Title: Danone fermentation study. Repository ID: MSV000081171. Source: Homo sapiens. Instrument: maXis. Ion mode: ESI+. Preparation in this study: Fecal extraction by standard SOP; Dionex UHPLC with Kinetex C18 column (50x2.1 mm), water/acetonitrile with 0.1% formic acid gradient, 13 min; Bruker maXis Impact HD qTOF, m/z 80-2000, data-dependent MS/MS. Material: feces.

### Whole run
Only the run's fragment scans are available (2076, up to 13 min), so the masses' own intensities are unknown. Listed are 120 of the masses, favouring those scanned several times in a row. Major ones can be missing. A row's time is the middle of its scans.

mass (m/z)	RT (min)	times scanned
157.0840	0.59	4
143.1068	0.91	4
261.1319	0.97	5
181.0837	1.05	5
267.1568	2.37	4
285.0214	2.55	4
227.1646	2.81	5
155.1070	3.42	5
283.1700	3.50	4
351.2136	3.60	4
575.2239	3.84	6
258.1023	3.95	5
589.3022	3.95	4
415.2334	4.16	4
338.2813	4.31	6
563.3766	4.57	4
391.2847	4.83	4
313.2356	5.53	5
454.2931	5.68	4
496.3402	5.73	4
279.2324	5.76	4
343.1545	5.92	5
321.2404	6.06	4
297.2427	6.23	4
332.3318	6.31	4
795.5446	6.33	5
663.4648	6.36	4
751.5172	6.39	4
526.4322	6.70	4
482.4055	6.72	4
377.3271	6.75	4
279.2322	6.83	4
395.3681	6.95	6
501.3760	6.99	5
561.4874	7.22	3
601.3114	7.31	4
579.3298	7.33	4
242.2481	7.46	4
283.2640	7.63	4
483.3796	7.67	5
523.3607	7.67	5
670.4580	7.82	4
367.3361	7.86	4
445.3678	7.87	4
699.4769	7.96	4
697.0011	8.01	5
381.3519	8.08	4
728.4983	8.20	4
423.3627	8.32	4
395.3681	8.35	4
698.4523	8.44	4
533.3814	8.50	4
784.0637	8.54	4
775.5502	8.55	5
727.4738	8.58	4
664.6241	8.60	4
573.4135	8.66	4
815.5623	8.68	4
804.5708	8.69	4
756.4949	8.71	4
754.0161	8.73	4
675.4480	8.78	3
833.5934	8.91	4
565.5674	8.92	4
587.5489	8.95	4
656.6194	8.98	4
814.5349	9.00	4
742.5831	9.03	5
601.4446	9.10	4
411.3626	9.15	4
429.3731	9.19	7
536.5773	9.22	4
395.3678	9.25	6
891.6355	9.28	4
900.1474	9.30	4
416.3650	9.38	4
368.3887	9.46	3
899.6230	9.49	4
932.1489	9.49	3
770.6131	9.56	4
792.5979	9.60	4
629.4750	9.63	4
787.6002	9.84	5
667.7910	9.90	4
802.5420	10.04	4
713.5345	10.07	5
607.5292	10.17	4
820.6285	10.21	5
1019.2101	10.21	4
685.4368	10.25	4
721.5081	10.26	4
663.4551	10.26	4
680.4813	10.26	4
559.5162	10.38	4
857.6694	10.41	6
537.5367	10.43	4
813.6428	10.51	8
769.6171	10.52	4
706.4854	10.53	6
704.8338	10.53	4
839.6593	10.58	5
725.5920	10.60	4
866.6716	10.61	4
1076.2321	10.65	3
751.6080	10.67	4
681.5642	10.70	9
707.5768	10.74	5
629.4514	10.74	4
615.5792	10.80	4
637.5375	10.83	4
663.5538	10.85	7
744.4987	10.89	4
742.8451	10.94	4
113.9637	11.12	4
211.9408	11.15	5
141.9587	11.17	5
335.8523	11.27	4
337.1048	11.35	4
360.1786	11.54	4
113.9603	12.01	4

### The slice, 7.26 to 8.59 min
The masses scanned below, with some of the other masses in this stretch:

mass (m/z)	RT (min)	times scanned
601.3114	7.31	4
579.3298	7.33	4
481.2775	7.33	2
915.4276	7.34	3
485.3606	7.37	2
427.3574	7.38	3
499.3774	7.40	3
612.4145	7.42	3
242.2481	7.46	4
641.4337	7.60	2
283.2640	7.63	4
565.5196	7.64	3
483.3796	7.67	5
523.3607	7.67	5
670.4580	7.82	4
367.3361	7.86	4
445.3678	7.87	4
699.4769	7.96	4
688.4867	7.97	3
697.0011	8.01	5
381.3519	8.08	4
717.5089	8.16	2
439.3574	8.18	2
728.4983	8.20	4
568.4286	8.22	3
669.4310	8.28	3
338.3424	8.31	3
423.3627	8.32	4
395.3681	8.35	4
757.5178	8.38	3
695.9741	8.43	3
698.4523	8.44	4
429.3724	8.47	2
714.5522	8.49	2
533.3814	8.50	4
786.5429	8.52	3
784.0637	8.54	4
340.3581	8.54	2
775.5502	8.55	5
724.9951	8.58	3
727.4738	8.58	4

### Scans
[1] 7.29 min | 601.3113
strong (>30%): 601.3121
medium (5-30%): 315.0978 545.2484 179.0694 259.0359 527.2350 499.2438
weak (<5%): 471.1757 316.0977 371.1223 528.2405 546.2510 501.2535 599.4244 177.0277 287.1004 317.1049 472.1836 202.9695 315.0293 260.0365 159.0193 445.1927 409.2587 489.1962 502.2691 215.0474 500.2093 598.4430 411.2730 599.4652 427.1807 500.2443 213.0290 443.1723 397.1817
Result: Ion C28H51NaO10P+, likely [M+Na]+ of C28H51O10P; structure open.
Annotated peaks: 177.0277: C4H11NaO4P+ | 179.0694: C10H11O3+ | 213.0290: C7H11NaO4P+ | 287.1004: C11H21NaO5P+ | 371.1223: C15H25NaO7P+ | 409.2587: C23H37O6+ | 471.1757: C20H33NaO9P+ | 527.2350: C24H41NaO9P+ loss of C4H10O | 545.2484: C24H43NaO10P+ loss of C4H8 | 601.3121: C28H51NaO10P+ precursor

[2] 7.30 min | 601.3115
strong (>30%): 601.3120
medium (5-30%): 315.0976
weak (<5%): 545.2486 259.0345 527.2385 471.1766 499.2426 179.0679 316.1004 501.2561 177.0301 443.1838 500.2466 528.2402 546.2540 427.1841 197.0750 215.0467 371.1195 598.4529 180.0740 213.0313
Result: Ion C28H51NaO10P+, likely [M+Na]+ of C28H51O10P; structure open.
Annotated peaks: 179.0679: C8H12NaO3+ | 259.0345: C8H13NaO6P+ | 427.1841: C19H33NaO7P+ | 471.1766: C20H33NaO9P+ | 501.2561: C23H43NaO8P+ | 527.2385: C24H41NaO9P+ loss of C4H10O | 545.2486: C24H43NaO10P+ loss of C4H8 | 601.3120: C28H51NaO10P+ precursor

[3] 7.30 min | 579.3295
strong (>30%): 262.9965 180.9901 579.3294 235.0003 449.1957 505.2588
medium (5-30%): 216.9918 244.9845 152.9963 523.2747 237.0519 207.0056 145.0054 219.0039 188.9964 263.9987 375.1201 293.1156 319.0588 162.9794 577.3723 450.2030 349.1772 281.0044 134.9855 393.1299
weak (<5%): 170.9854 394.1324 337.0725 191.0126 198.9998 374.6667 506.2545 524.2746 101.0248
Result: Appears at about the same time as scan 1, and the two masses fit one molecule, C28H51O10P, as [M+Na]+ there and [M+H]+ here. So this ion is probably C28H52O10P+.

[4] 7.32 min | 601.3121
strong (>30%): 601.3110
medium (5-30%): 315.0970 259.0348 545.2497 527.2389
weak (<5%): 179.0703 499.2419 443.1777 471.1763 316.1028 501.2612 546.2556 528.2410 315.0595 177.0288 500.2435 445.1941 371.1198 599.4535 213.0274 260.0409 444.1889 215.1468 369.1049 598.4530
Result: Ion C28H51NaO10P+, likely [M+Na]+ of C28H51O10P; structure open.
Annotated peaks: 177.0288: C4H11NaO4P+ | 179.0703: C10H11O3+ | 213.0274: C7H11NaO4P+ | 315.0595: C11H17NaO7P+ | 369.1049: C15H23NaO7P+ | 443.1777: C19H33NaO8P+ | 445.1941: C19H35NaO8P+ | 471.1763: C20H33NaO9P+ | 501.2612: C25H42O8P+ | 527.2389: C24H41NaO9P+ loss of C4H10O | 545.2497: C24H43NaO10P+ loss of C4H8 | 601.3110: C28H51NaO10P+ precursor

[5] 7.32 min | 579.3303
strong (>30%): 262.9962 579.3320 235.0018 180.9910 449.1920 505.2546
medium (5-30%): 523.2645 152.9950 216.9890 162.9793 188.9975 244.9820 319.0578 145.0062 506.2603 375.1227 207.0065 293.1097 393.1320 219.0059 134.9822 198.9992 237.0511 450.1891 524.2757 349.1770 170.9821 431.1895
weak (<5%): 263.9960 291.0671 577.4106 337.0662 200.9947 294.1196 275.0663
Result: Comes out with scan 1, and together they fit one molecule, C28H51O10P, as [M+Na]+ there and [M+H]+ here. So this ion is probably C28H52O10P+.

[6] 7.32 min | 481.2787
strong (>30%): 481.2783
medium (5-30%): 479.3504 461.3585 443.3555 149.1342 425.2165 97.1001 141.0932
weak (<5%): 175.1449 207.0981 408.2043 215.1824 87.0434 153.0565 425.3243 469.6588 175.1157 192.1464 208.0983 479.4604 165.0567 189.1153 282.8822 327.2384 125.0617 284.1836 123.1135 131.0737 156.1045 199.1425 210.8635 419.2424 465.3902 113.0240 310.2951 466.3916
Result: Tentative composition C24H42NaO8+. This ion alone may not settle the call.

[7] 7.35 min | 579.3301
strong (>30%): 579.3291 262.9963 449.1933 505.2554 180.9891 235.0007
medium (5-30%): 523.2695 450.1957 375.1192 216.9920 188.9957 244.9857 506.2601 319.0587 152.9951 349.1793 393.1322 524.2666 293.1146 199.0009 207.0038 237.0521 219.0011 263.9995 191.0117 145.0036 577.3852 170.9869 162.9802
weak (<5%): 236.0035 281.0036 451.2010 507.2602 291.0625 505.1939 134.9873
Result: Appears at about the same time as scan 1, and the two masses fit one molecule, C28H51O10P, as [M+Na]+ there and [M+H]+ here. So this ion is probably C28H52O10P+.
Annotated peaks: 152.9951: C3H6O5P+ | 180.9891: C4H6O6P+ | 199.0009: C4H8O7P+ | 235.0007: C7H8O7P+ | 237.0521: C8H14O6P+ | 244.9857: C8H6O7P+ | 293.1146: C12H22O6P+ | 393.1322: C16H26O9P+ | 449.1933: C20H34O9P+ | 505.2554: C24H42O9P+ loss of C4H10O | 579.3291: C28H52O10P+ precursor

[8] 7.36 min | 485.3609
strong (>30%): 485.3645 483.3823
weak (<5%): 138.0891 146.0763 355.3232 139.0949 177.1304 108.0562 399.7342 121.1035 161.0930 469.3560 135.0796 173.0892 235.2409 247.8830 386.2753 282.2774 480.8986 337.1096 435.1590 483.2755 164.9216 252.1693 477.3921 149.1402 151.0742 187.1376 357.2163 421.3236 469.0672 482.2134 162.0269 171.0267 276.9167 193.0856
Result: Tentative composition C31H49O4+. A better scan would help confirm this.

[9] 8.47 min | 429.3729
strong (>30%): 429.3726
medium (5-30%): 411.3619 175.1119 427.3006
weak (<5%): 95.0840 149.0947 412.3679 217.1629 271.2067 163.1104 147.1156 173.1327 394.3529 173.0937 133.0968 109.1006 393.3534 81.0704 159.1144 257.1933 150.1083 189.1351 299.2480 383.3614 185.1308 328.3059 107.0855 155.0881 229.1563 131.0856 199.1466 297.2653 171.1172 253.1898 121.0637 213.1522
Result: The ion is C29H49O2+.

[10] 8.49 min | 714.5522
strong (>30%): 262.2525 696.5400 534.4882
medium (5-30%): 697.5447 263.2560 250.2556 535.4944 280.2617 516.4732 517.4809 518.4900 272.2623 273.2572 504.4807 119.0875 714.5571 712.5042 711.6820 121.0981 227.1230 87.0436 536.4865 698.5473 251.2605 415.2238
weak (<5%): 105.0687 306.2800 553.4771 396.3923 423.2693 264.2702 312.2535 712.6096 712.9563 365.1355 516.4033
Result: A weak lead: HexCer 34:2;O3, C40H75NO9, [M+H]+.
Annotated peaks: 87.0436: C4H7O2+ | 262.2525: C18H32N+ | 273.2572: C20H33+ | 280.2617: C18H34NO+ | 306.2800: C20H36NO+ | 312.2535: C18H34NO3+ | 517.4809: C31H65O5+ | 518.4900: C34H64NO2+ | 534.4882: C34H64NO3+ | 696.5400: C40H74NO8+ loss of H2O | 714.5571: C40H76NO9+ precursor

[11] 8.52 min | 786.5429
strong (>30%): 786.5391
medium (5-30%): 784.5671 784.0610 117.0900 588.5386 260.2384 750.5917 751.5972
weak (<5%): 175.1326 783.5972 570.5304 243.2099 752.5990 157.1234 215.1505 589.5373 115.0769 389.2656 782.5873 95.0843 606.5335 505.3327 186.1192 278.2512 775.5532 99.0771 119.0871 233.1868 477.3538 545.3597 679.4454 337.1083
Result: Tentative composition C46H77NO7P+. A better scan would help confirm this.

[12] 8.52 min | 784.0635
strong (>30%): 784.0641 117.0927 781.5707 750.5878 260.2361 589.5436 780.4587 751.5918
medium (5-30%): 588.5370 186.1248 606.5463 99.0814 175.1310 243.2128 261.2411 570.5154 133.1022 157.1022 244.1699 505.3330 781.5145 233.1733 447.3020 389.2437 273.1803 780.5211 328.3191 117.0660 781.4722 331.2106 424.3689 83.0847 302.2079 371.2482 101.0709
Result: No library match. Formula: undetermined. Small ions: 101.0709 C4H9N2O+, 83.0847 C6H11+.

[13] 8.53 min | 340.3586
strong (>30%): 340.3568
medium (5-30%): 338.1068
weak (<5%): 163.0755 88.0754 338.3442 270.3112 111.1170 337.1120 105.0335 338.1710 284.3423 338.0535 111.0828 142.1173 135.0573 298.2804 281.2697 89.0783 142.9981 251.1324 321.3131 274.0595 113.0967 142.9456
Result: Tentative composition C22H46NO+.

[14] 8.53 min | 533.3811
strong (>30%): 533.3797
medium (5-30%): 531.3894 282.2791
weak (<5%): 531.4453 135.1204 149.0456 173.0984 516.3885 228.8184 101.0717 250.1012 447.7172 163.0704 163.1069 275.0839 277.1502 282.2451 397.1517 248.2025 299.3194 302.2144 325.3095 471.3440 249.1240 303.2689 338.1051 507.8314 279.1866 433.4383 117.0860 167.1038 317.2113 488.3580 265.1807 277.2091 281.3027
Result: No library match. Formula: undetermined. Mass differences fit CH3NO to 488.3580. Small ions: 163.1069 C6H15N2O3+, 101.0717 C4H9N2O+.

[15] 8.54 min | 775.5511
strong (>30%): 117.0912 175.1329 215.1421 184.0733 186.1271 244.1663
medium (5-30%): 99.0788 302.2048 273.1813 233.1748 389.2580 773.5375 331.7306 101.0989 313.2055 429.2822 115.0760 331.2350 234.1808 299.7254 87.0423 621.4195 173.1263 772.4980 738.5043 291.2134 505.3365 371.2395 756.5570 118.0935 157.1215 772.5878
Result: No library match. Formula: undetermined. Small ions: 117.0912 C6H13O2+, 115.0760 C6H11O2+.

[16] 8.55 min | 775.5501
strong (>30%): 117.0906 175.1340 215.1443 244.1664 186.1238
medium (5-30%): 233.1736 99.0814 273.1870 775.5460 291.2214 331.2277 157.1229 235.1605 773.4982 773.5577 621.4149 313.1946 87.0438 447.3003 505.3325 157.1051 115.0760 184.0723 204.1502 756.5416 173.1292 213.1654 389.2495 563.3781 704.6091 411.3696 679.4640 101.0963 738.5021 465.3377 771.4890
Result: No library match. Formula: undetermined. Small ions: 157.1229 C9H17O2+, 115.0760 C6H11O2+, 101.0963 C6H13O+, 87.0438 C4H7O2+.

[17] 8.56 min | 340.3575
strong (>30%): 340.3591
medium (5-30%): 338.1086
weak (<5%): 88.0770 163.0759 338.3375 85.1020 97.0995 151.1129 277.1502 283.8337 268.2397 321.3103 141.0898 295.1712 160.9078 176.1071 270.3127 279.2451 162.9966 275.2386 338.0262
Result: Tentative composition C22H46NO+. A better scan would help confirm this.

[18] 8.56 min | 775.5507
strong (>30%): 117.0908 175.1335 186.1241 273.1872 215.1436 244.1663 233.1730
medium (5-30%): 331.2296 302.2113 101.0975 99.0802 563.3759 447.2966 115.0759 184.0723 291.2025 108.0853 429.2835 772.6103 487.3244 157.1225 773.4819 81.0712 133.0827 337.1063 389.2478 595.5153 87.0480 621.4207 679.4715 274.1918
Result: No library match. Formula: undetermined. Small ions: 157.1225 C9H17O2+, 115.0759 C6H11O2+.

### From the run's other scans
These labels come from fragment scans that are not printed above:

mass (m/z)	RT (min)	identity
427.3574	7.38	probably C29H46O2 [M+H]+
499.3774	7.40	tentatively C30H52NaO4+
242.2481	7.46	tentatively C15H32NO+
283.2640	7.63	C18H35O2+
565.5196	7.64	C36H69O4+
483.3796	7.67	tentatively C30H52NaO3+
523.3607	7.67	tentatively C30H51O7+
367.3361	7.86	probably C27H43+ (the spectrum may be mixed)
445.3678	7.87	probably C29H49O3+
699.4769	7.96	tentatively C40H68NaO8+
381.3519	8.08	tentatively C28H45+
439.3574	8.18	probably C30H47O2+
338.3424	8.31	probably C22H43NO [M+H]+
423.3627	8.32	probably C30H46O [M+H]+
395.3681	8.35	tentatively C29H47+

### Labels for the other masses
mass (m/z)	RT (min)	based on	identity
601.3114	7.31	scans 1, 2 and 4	probably C28H51O10P [M+Na]+
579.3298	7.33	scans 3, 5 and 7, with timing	probably [M+H]+ of the molecule that gives 601.3114 (C28H51O10P)
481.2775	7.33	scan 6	tentatively C24H42NaO8+
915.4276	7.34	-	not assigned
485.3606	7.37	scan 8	tentatively C31H49O4+
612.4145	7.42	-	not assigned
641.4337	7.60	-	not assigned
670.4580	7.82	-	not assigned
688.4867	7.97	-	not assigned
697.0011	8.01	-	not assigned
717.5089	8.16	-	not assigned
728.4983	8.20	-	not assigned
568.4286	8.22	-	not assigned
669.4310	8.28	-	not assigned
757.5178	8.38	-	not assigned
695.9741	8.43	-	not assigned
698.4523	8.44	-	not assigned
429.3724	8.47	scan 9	probably C29H49O2+
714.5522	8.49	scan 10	tentatively HexCer 34:2;O3, C40H75NO9 [M+H]+
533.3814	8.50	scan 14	not assigned
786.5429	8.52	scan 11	tentatively C46H77NO7P+
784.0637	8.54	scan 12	not assigned
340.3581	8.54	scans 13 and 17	tentatively C22H46NO+
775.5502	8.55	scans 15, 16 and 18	not assigned
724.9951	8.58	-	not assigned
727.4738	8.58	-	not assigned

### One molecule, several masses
- At 7.31 min, 2 masses probably come from one molecule, C28H51O10P: 601.3114 [M+Na]+ and 579.3298 [M+H]+.